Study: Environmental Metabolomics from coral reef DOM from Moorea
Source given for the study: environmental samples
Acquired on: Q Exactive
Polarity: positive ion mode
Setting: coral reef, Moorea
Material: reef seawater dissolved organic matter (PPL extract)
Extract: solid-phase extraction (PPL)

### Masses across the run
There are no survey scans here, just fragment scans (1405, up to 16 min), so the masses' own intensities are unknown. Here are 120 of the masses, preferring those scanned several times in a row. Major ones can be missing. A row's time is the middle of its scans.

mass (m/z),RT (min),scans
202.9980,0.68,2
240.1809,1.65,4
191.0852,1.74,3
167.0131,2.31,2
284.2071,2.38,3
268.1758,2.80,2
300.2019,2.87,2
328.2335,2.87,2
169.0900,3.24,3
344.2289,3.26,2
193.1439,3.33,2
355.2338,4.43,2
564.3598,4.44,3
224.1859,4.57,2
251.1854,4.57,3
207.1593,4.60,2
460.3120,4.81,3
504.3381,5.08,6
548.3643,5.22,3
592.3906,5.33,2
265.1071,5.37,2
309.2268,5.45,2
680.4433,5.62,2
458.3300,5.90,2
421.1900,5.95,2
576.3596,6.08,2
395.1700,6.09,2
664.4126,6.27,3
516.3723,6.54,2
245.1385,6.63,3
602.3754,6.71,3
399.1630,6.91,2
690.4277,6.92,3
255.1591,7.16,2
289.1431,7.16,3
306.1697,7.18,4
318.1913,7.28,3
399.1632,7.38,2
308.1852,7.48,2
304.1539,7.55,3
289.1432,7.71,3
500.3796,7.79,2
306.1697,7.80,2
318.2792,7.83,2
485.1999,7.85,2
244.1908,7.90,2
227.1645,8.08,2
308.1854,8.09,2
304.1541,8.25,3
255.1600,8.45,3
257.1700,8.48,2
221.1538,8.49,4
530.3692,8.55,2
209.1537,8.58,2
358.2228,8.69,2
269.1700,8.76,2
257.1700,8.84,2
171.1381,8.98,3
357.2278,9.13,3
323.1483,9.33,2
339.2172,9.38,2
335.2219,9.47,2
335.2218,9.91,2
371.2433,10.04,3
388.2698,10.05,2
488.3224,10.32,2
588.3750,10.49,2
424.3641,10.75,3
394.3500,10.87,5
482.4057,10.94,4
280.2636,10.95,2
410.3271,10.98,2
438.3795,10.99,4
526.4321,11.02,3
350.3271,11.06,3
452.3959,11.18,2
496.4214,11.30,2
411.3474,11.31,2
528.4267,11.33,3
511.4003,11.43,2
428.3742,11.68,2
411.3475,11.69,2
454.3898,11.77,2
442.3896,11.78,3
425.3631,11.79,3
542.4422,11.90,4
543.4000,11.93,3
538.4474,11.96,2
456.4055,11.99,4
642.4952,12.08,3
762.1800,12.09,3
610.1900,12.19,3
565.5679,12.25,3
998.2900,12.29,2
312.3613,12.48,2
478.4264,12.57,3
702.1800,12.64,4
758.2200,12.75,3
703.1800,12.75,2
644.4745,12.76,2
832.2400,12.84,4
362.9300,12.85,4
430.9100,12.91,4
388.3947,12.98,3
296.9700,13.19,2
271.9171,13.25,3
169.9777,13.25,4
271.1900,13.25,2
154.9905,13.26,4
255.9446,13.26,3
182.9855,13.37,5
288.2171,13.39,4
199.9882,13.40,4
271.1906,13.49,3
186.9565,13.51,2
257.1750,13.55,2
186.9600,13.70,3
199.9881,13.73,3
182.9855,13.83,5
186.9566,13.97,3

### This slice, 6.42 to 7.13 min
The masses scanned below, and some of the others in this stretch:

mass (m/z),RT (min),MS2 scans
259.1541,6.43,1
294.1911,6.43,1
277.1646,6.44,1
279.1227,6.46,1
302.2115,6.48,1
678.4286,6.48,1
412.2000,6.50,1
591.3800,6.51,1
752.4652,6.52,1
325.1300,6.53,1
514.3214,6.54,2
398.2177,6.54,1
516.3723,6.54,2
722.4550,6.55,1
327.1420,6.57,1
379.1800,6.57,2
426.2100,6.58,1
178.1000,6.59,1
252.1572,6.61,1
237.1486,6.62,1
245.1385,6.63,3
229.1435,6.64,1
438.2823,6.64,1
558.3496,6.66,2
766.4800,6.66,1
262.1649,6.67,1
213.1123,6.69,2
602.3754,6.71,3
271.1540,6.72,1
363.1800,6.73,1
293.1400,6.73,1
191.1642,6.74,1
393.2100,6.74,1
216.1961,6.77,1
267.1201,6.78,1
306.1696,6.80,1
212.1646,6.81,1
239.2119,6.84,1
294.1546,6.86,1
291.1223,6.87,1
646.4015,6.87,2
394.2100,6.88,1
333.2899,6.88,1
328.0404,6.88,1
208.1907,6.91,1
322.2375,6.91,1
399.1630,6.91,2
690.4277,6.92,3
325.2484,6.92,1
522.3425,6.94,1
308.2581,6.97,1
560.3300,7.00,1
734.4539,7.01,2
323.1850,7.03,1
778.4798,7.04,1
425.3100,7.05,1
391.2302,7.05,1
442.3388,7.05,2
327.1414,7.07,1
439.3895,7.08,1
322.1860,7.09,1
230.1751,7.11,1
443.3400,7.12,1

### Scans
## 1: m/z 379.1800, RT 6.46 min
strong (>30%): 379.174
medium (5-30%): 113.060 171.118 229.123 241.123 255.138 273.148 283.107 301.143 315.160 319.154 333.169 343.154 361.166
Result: Likely calcium adduct ion: CaC16H34NO4Cl+. (p = 0.55)

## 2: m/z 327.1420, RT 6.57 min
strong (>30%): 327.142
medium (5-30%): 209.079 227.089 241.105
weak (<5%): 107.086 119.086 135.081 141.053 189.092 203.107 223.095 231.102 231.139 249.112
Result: C14H24NaO7+; most likely C14H24O7 as [M+Na]+. No structure assigned. (p = 0.94).
Peak formulas, by exact mass:
- 107.086 C8H11+
- 119.086 C9H11+
- 135.081 C9H11O+
- 141.053 C5H10NaO3+ (loss of C9H14O4)
- 189.092 C12H13O2+
- 203.107 C13H15O2+
- 209.079 C9H14NaO4+ (loss of C5H10O3)
- 223.095 C10H16NaO4+ (loss of C4H8O3)
- 227.089 C9H16NaO5+ (loss of C5H8O2)
- 231.102 C14H15O3+
- 241.105 C10H18NaO5+ (loss of C4H6O2)
- 249.112 C14H17O4+
- 327.142 precursor

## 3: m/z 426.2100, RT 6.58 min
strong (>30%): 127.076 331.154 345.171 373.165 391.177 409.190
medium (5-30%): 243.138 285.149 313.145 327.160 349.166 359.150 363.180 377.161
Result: Low-mass fragments fit 127.076 C7H11O2+.

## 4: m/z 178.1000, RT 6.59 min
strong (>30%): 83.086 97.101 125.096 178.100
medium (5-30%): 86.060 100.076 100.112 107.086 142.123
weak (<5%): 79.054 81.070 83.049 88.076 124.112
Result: Tentatively 8-chlorooctanamide, NC(=O)CCCCCCCCl (C8H16ClNO, [M+H]+). (p = 0.64). Likely class: Fatty Acyls.
Peak formulas, by exact mass:
- 79.054 C6H7+
- 81.070 C6H9+
- 83.086 C6H11+ (loss of C2H6ClNO)
- 86.060 C4H8NO+ (loss of C4H9Cl)
- 97.101 C7H13+ (loss of CH4ClNO)
- 100.076 C5H10NO+ (loss of C3H7Cl)
- 100.112 C6H14N+ (loss of C2H3ClO)
- 142.123 C8H16NO+ (loss of HCl)
- 178.100 precursor
Structure candidates for C8H16ClNO [M+H]+, most likely first:
- 8-chlorooctanamide, NC(=O)CCCCCCCCl (64%)
- something else (36%)

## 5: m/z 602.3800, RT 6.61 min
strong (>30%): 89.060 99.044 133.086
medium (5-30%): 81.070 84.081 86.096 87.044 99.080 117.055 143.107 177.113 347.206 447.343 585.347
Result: Formula candidates: C33H52N3O7+ 0.39. Low-mass fragments fit 143.107 C8H15O2+, 133.086 C6H13O3+, 117.055 C5H9O3+, 99.080 C6H11O+, 99.044 C5H7O2+, 89.060 C4H9O2+, 87.044 C4H7O2+, 86.096 C5H12N+, 84.081 C5H10N+, 81.070 C6H9+. Possible markers: 133.086 (polyethylene glycol unit), 89.060 (polyethylene glycol unit).

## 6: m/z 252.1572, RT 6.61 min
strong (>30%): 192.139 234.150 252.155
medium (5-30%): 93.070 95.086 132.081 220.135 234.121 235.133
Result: The ion is C12H23NNaO3+. This ion alone may not settle the call.

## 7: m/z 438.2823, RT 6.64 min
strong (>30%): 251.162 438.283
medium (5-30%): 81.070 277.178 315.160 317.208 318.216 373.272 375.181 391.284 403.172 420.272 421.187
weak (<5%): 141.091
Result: C22H41NNaO6+; most likely C22H41NO6 as [M+Na]+. No structure assigned. (p = 0.86).
Peak formulas, by exact mass:
- 81.070 C6H9+
- 141.091 C8H13O2+
- 251.162 C13H24NaO3+ (loss of C9H17NO3)
- 277.178 C15H26NaO3+ (loss of C7H15NO3)
- 317.208 C18H30NaO3+ (loss of C4H11NO3)
- 420.272 C22H39NNaO5+ (loss of H2O)
- 438.283 precursor

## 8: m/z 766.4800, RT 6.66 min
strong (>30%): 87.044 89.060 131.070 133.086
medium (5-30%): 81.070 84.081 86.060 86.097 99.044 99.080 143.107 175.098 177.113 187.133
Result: C34H72NO17+; most likely C34H68O17 as [M+NH4]+. No structure assigned. (p = 0.89).
Peak formulas, by exact mass:
- 81.070 C6H9+
- 87.044 C4H7O2+
- 89.060 C4H9O2+
- 99.044 C5H7O2+
- 99.080 C6H11O+
- 131.070 C6H11O3+
- 133.086 C6H13O3+
- 143.107 C8H15O2+
- 175.098 C8H15O4+
- 177.113 C8H17O4+
- 187.133 C10H19O3+

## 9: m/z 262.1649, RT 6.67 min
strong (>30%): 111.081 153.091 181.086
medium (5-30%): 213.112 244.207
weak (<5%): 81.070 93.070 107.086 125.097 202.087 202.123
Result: C12H24NO5+; most likely C12H20O5 as [M+NH4]+. No structure assigned. (p = 0.88).
Peak formulas, by exact mass:
- 111.081 C7H11O+ (loss of C5H13NO4)
- 153.091 C9H13O2+
- 181.086 C10H13O3+
- 213.112 C11H17O4+

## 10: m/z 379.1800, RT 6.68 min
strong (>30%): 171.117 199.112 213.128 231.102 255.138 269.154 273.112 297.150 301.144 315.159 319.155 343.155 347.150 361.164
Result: Likely calcium adduct ion: CaC16H34NO4Cl+. (p = 0.55)

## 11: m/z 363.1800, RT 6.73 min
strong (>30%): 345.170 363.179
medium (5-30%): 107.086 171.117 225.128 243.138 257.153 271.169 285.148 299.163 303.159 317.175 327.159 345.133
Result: C20H27O6+; most likely C20H26O6 as [M+H]+. No structure assigned. (p = 0.87).
Peak formulas, by exact mass:
- 107.086 C8H11+
- 171.117 C13H15+ (loss of C7H12O6)
- 225.128 C16H17O+ (loss of C4H10O5)
- 243.138 C16H19O2+ (loss of C4H8O4)
- 257.153 C17H21O2+ (loss of C3H6O4)
- 271.169 C18H23O2+ (loss of C2H4O4)
- 285.148 C18H21O3+ (loss of C2H6O3)
- 303.159 C18H23O4+ (loss of C2H4O2)
- 317.175 C19H25O4+ (loss of CH2O2)
- 327.159 C20H23O4+ (loss of 2 H2O)
- 345.170 C20H25O5+ (loss of H2O)
- 363.179 precursor

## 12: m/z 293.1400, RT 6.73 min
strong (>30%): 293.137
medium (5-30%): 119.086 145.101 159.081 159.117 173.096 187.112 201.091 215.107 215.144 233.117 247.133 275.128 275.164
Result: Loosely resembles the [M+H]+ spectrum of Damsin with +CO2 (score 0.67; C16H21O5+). Neutral losses: CH2O2 to 247.133. Low-mass fragments fit 159.117 C12H15+, 145.101 C11H13+, 119.086 C9H11+.

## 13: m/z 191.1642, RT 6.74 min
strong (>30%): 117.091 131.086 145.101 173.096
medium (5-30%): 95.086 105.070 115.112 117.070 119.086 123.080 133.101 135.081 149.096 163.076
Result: C10H23O3+; most likely C10H22O3 as [M+H]+. No structure assigned.

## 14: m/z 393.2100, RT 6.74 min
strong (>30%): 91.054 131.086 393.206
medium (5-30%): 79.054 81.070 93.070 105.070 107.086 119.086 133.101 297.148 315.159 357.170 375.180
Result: Formula candidates: C22H33O4S+ 0.68. If C22H33O4S+: assigned product ions: 315.159 C19H23O4+, 297.148 C19H21O3+, 133.101 C10H13+, 131.086 C10H11+, 119.086 C9H11+, 107.086 C8H11+, 105.070 C8H9+, 93.070 C7H9+, 91.054 C7H7+, 81.070 C6H9+, 79.054 C6H7+.

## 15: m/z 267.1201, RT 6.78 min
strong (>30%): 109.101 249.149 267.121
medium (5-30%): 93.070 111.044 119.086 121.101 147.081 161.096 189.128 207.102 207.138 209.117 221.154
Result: Tentative composition C12H20NaO5+. This scan alone may not settle the call. (p = 0.58).
Peak formulas, by exact mass:
- 93.070 C7H9+ (loss of C5H11NaO5)
- 109.101 C8H13+ (loss of C4H7NaO5)
- 111.044 C6H7O2+ (loss of C6H13NaO3)
- 119.086 C9H11+
- 121.101 C9H13+ (loss of C3H7NaO5)
- 147.081 C10H11O+
- 161.096 C11H13O+
- 207.102 C12H15O3+
- 209.117 C12H17O3+
- 267.121 precursor

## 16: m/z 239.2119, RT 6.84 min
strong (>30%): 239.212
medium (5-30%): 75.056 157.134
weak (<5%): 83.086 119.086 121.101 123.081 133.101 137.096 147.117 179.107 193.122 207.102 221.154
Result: Tentative composition C14H27N2O+. This scan alone may not settle the call. (p = 0.71).
Peak formulas, by exact mass:
- 75.056 C2H7N2O+ (loss of C12H20)
- 83.086 C6H11+ (loss of C8H16N2O)
- 119.086 C9H11+
- 121.101 C9H13+ (loss of C5H14N2O)
- 123.081 C8H11O+ (loss of C6H16N2)
- 137.096 C9H13O+ (loss of C5H14N2)
- 147.117 C11H15+
- 157.134 C8H17N2O+ (loss of C6H10)
- 239.212 precursor

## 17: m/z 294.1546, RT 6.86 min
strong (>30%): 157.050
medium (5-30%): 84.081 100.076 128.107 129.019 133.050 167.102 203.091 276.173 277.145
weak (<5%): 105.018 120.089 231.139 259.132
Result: Likely Triethyl citrate, CCOC(=O)CC(O)(CC(=O)OCC)C(=O)OCC (C12H20O7, [M+NH4]+). (p = 0.84). Likely class: Carboxylic acids and derivatives.
Peak formulas, by exact mass:
- 129.019 C5H5O4+
- 133.050 C5H9O4+ (loss of C7H15NO3)
- 157.050 C7H9O4+
- 203.091 C9H15O5+ (loss of C3H9NO2)
Structure candidates for C12H20O7 [M+NH4]+, most likely first:
- Triethyl citrate, CCOC(=O)CC(O)(CC(=O)OCC)C(=O)OCC (84%)
- something else (16%)

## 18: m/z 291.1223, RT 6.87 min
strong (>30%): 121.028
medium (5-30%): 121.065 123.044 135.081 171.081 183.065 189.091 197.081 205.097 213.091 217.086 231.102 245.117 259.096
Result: C16H19O5+; most likely C16H18O5 as [M+H]+. No structure assigned. (p = 0.86).
Peak formulas, by exact mass:
- 121.028 C7H5O2+ (loss of C9H14O3)
- 121.065 C8H9O+ (loss of C8H10O4)
- 123.044 C7H7O2+ (loss of C9H12O3)
- 135.081 C9H11O+ (loss of C7H8O4)
- 171.081 C12H11O+ (loss of C4H8O4)
- 183.065 C9H11O4+ (loss of C7H8O)
- 189.091 C12H13O2+ (loss of C4H6O3)
- 197.081 C10H13O4+ (loss of C6H6O)
- 213.091 C14H13O2+ (loss of C2H6O3)
- 217.086 C13H13O3+ (loss of C3H6O2)
- 231.102 C14H15O3+ (loss of C2H4O2)
- 245.117 C15H17O3+ (loss of CH2O2)
- 259.096 C15H15O4+ (loss of CH4O)

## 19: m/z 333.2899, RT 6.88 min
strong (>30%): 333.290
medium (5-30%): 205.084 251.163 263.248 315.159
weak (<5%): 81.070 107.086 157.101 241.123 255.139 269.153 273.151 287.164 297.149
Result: Low-mass fragments fit 107.086 C8H11+, 81.070 C6H9+.

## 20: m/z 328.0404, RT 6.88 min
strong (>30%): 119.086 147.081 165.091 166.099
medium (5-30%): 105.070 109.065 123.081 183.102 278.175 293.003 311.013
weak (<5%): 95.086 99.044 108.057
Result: Formula candidates: C14H15ClNO4S+ 0.08. Neutral losses: H2O + NH3 to 293.003. Low-mass fragments fit 123.081 C8H11O+, 119.086 C9H11+, 109.065 C7H9O+, 105.070 C8H9+.

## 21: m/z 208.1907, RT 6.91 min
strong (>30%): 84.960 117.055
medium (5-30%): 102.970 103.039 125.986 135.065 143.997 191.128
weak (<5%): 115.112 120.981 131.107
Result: Tentative composition C10H26NO3+. This scan alone may not settle the call. Some main peaks are unassigned, so the spectrum may be mixed.

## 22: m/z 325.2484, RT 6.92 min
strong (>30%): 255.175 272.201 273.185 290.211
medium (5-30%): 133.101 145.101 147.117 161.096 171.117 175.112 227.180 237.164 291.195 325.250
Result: Tentative composition C18H33N2O3+. This scan alone may not settle the call. (p = 0.70).
Peak formulas, by exact mass:
- 133.101 C10H13+ (loss of C8H20N2O3)
- 145.101 C11H13+
- 147.117 C11H15+ (loss of C7H18N2O3)
- 161.096 C11H13O+
- 171.117 C13H15+
- 175.112 C12H15O+
- 227.180 C17H23+
- 272.201 C18H26NO+ (loss of 2 H2O + NH3)
- 290.211 C18H28NO2+ (loss of H2O + NH3)
- 325.250 precursor

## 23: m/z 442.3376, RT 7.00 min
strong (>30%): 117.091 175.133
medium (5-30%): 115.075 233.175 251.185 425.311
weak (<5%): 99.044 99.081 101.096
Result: Likely PPG (7), CC(O)COC(C)COC(C)COC(C)COC(C)COC(C)COC(C)CO (C21H44O8, [M+NH4]+). (p = 0.76). Likely class: Organooxygen compounds.
Peak formulas, by exact mass:
- 115.075 C6H11O2+
- 117.091 C6H13O2+
- 175.133 C9H19O3+
- 233.175 C12H25O4+
- 251.185 C12H27O5+ (loss of C9H21NO3)
- 425.311 C21H45O8+ (loss of NH3)
Structure candidates for C21H44O8 [M+NH4]+, most likely first:
- PPG (7), CC(O)COC(C)COC(C)COC(C)COC(C)COC(C)COC(C)CO (76%)
- CC(O)COCC(C)OCC(C)OCC(C)OCC(C)OCC(C)OCC(C)O (4%)
- something else (20%)

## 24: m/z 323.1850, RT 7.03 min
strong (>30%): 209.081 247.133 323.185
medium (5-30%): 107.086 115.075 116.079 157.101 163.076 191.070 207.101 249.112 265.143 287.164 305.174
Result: C18H27O5+; most likely C18H26O5 as [M+H]+. No structure assigned. (p = 0.88).
Peak formulas, by exact mass:
- 107.086 C8H11+
- 115.075 C6H11O2+
- 157.101 C12H13+ (loss of C6H14O5)
- 163.076 C10H11O2+ (loss of C8H16O3)
- 191.070 C11H11O3+ (loss of C7H16O2)
- 207.101 C12H15O3+ (loss of C6H12O2)
- 209.081 C11H13O4+ (loss of C7H14O)
- 247.133 C15H19O3+ (loss of C3H8O2)
- 249.112 C14H17O4+ (loss of C4H10O)
- 265.143 C15H21O4+ (loss of C3H6O)
- 287.164 C18H23O3+ (loss of 2 H2O)
- 305.174 C18H25O4+ (loss of H2O)
- 323.185 precursor

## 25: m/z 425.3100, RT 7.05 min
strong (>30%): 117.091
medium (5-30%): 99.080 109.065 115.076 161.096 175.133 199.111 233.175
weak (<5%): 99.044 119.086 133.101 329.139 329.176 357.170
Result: Likely PPG (7), CC(O)COC(C)COC(C)COC(C)COC(C)COC(C)COC(C)CO or a close isomer (C21H44O8, [M+H]+). (p = 0.77). Likely class: Organooxygen compounds.
Peak formulas, by exact mass:
- 99.044 C5H7O2+
- 99.080 C6H11O+
- 109.065 C7H9O+
- 115.076 C6H11O2+
- 117.091 C6H13O2+
- 119.086 C9H11+
- 133.101 C10H13+
- 161.096 C11H13O+
- 175.133 C9H19O3+
- 199.111 C14H15O+
- 233.175 C12H25O4+ (loss of C9H20O4)
Structure candidates for C21H44O8 [M+H]+, most likely first:
- PPG (7), CC(O)COC(C)COC(C)COC(C)COC(C)COC(C)COC(C)CO (28%)
- CC(O)COCC(C)OCC(C)OCC(C)OCC(C)OCC(C)OCC(C)O (5%)
- OCCCOCCCOCCCOCCCOCCCOCCCOCCCO (4%)
- something else (63%)

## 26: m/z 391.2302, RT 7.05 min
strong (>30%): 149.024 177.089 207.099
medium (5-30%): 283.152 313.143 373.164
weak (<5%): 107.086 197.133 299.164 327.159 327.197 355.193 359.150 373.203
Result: Likely Hexa(methoxymethyl)melamine, COCN(COC)c1nc(N(COC)COC)nc(N(COC)COC)n1 (C15H30N6O6, [M+H]+). (p = 0.76). Likely class: Organonitrogen compounds.
Peak formulas, by exact mass:
- 149.024 C8H5O3+
- 177.089 C7H9N6+
- 207.099 C8H11N6O+
Structure candidates for C15H30N6O6 [M+H]+, most likely first:
- Hexa(methoxymethyl)melamine, COCN(COC)c1nc(N(COC)COC)nc(N(COC)COC)n1 (76%)
- something else (24%)

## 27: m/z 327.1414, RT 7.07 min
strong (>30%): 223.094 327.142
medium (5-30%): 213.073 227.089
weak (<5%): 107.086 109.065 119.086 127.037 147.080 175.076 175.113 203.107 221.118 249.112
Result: C14H24NaO7+; most likely C14H24O7 as [M+Na]+. No structure assigned. (p = 0.96).
Peak formulas, by exact mass:
- 107.086 C8H11+
- 119.086 C9H11+
- 127.037 C4H8NaO3+
- 203.107 C13H15O2+
- 213.073 C8H14NaO5+ (loss of C6H10O2)
- 223.094 C10H16NaO4+ (loss of C4H8O3)
- 227.089 C9H16NaO5+ (loss of C5H8O2)
- 327.142 precursor

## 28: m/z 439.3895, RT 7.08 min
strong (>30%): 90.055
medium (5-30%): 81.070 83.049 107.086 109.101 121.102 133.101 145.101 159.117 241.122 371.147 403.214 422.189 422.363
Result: Formula only (level 4): C26H50N2O3, [M+H]+.
Peak formulas, by exact mass:
- 81.070 C6H9+
- 83.049 C5H7O+
- 90.055 C3H8NO2+
- 107.086 C8H11+
- 109.101 C8H13+
- 121.102 C9H13+
- 133.101 C10H13+
- 145.101 C11H13+
- 159.117 C12H15+
- 422.363 C26H48NO3+ (loss of NH3)

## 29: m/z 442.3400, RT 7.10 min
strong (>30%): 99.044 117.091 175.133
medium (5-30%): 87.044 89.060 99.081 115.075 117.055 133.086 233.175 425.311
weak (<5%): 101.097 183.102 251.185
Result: Tentatively PPG (7), CC(O)COC(C)COC(C)COC(C)COC(C)COC(C)COC(C)CO or a related isomer (C21H44O8, [M+NH4]+). (p = 0.56).
Peak formulas, by exact mass:
- 87.044 C4H7O2+
- 89.060 C4H9O2+
- 99.044 C5H7O2+
- 99.081 C6H11O+
- 101.097 C6H13O+
- 115.075 C6H11O2+
- 117.055 C5H9O3+
- 117.091 C6H13O2+
- 133.086 C6H13O3+
- 175.133 C9H19O3+
- 233.175 C12H25O4+
- 425.311 C21H45O8+ (loss of NH3)
Structure candidates for C21H44O8 [M+NH4]+, most likely first:
- PPG (7), CC(O)COC(C)COC(C)COC(C)COC(C)COC(C)COC(C)CO (8%)
- OCCCOCCCOCCCOCCCOCCCOCCCOCCCO (3%)
- something else (89%)

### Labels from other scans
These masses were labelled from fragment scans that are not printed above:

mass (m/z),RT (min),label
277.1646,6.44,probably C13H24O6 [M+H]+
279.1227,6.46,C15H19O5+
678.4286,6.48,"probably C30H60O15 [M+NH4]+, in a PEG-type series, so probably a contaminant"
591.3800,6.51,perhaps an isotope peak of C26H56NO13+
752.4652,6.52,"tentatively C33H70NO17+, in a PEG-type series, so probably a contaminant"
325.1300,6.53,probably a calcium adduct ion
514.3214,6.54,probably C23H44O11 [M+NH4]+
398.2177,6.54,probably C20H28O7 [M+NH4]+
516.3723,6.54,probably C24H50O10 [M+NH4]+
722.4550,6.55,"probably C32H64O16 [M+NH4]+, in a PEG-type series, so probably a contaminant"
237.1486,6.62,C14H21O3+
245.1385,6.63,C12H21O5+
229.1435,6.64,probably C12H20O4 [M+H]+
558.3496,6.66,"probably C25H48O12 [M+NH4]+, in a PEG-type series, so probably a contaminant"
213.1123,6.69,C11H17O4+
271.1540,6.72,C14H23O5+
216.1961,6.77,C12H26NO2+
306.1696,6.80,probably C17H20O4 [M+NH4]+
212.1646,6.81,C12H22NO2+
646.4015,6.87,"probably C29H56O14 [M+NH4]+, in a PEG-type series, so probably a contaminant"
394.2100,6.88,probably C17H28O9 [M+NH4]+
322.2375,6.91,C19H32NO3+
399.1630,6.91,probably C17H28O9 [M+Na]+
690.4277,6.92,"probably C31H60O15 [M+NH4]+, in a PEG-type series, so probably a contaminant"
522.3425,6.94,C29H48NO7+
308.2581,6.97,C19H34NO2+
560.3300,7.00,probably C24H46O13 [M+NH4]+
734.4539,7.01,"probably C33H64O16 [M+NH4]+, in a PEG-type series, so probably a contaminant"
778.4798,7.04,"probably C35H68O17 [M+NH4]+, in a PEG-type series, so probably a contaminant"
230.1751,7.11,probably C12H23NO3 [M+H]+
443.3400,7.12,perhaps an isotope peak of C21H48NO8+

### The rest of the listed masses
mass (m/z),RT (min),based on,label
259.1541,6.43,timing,probably [M+H-H2O]+ of the molecule that gives 277.1646 (C13H24O6)
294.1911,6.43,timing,probably [M+NH4]+ of the molecule that gives 277.1646 (C13H24O6)
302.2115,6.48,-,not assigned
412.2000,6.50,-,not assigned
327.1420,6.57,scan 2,probably C14H24O7 [M+Na]+
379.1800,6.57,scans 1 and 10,probably a calcium adduct ion
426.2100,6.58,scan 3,not assigned
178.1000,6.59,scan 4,"tentatively 8-chlorooctanamide, C8H16ClNO [M+H]+"
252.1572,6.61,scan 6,probably C12H23NNaO3+
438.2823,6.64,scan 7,probably C22H41NO6 [M+Na]+
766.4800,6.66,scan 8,"probably C34H68O17 [M+NH4]+, in a PEG-type series, so probably a contaminant"
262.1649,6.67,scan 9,probably C12H20O5 [M+NH4]+
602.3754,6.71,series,"probably an ethoxylated polymer, in a series with steps of C2H4O"
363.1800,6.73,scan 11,probably C20H26O6 [M+H]+
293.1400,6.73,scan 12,not assigned
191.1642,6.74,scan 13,probably C10H22O3 [M+H]+
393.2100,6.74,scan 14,not assigned
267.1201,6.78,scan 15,tentatively C12H20NaO5+
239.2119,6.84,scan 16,tentatively C14H27N2O+
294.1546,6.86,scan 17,"likely Triethyl citrate, C12H20O7 [M+NH4]+, usually a lab contaminant"
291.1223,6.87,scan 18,probably C16H18O5 [M+H]+
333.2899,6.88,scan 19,not assigned
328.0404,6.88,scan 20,not assigned
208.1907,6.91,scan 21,tentatively C10H26NO3+ (the spectrum may be mixed)
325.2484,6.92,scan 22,tentatively C18H33N2O3+
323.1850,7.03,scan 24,probably C18H26O5 [M+H]+
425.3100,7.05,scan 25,"likely PPG (7) or an isomer, C21H44O8 [M+H]+, usually a lab contaminant"
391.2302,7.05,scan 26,"likely Hexa(methoxymethyl)melamine, C15H30N6O6 [M+H]+, usually a lab contaminant"
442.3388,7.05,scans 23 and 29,"likely PPG (7), C21H44O8 [M+NH4]+, usually a lab contaminant"
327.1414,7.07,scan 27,probably C14H24O7 [M+Na]+
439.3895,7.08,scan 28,probably C26H50N2O3 [M+H]+
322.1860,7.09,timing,probably [M+NH4]+ of the molecule that gives 327.1414 (C14H24O7)

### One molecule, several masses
- At 6.44 min, 3 masses probably come from one molecule, C13H24O6: 277.1646 [M+H]+, 294.1911 [M+NH4]+ and 259.1541 [M+H-H2O]+.
- At 7.07 min, 2 masses probably come from one molecule, C14H24O7: 327.1414 [M+Na]+ and 322.1860 [M+NH4]+.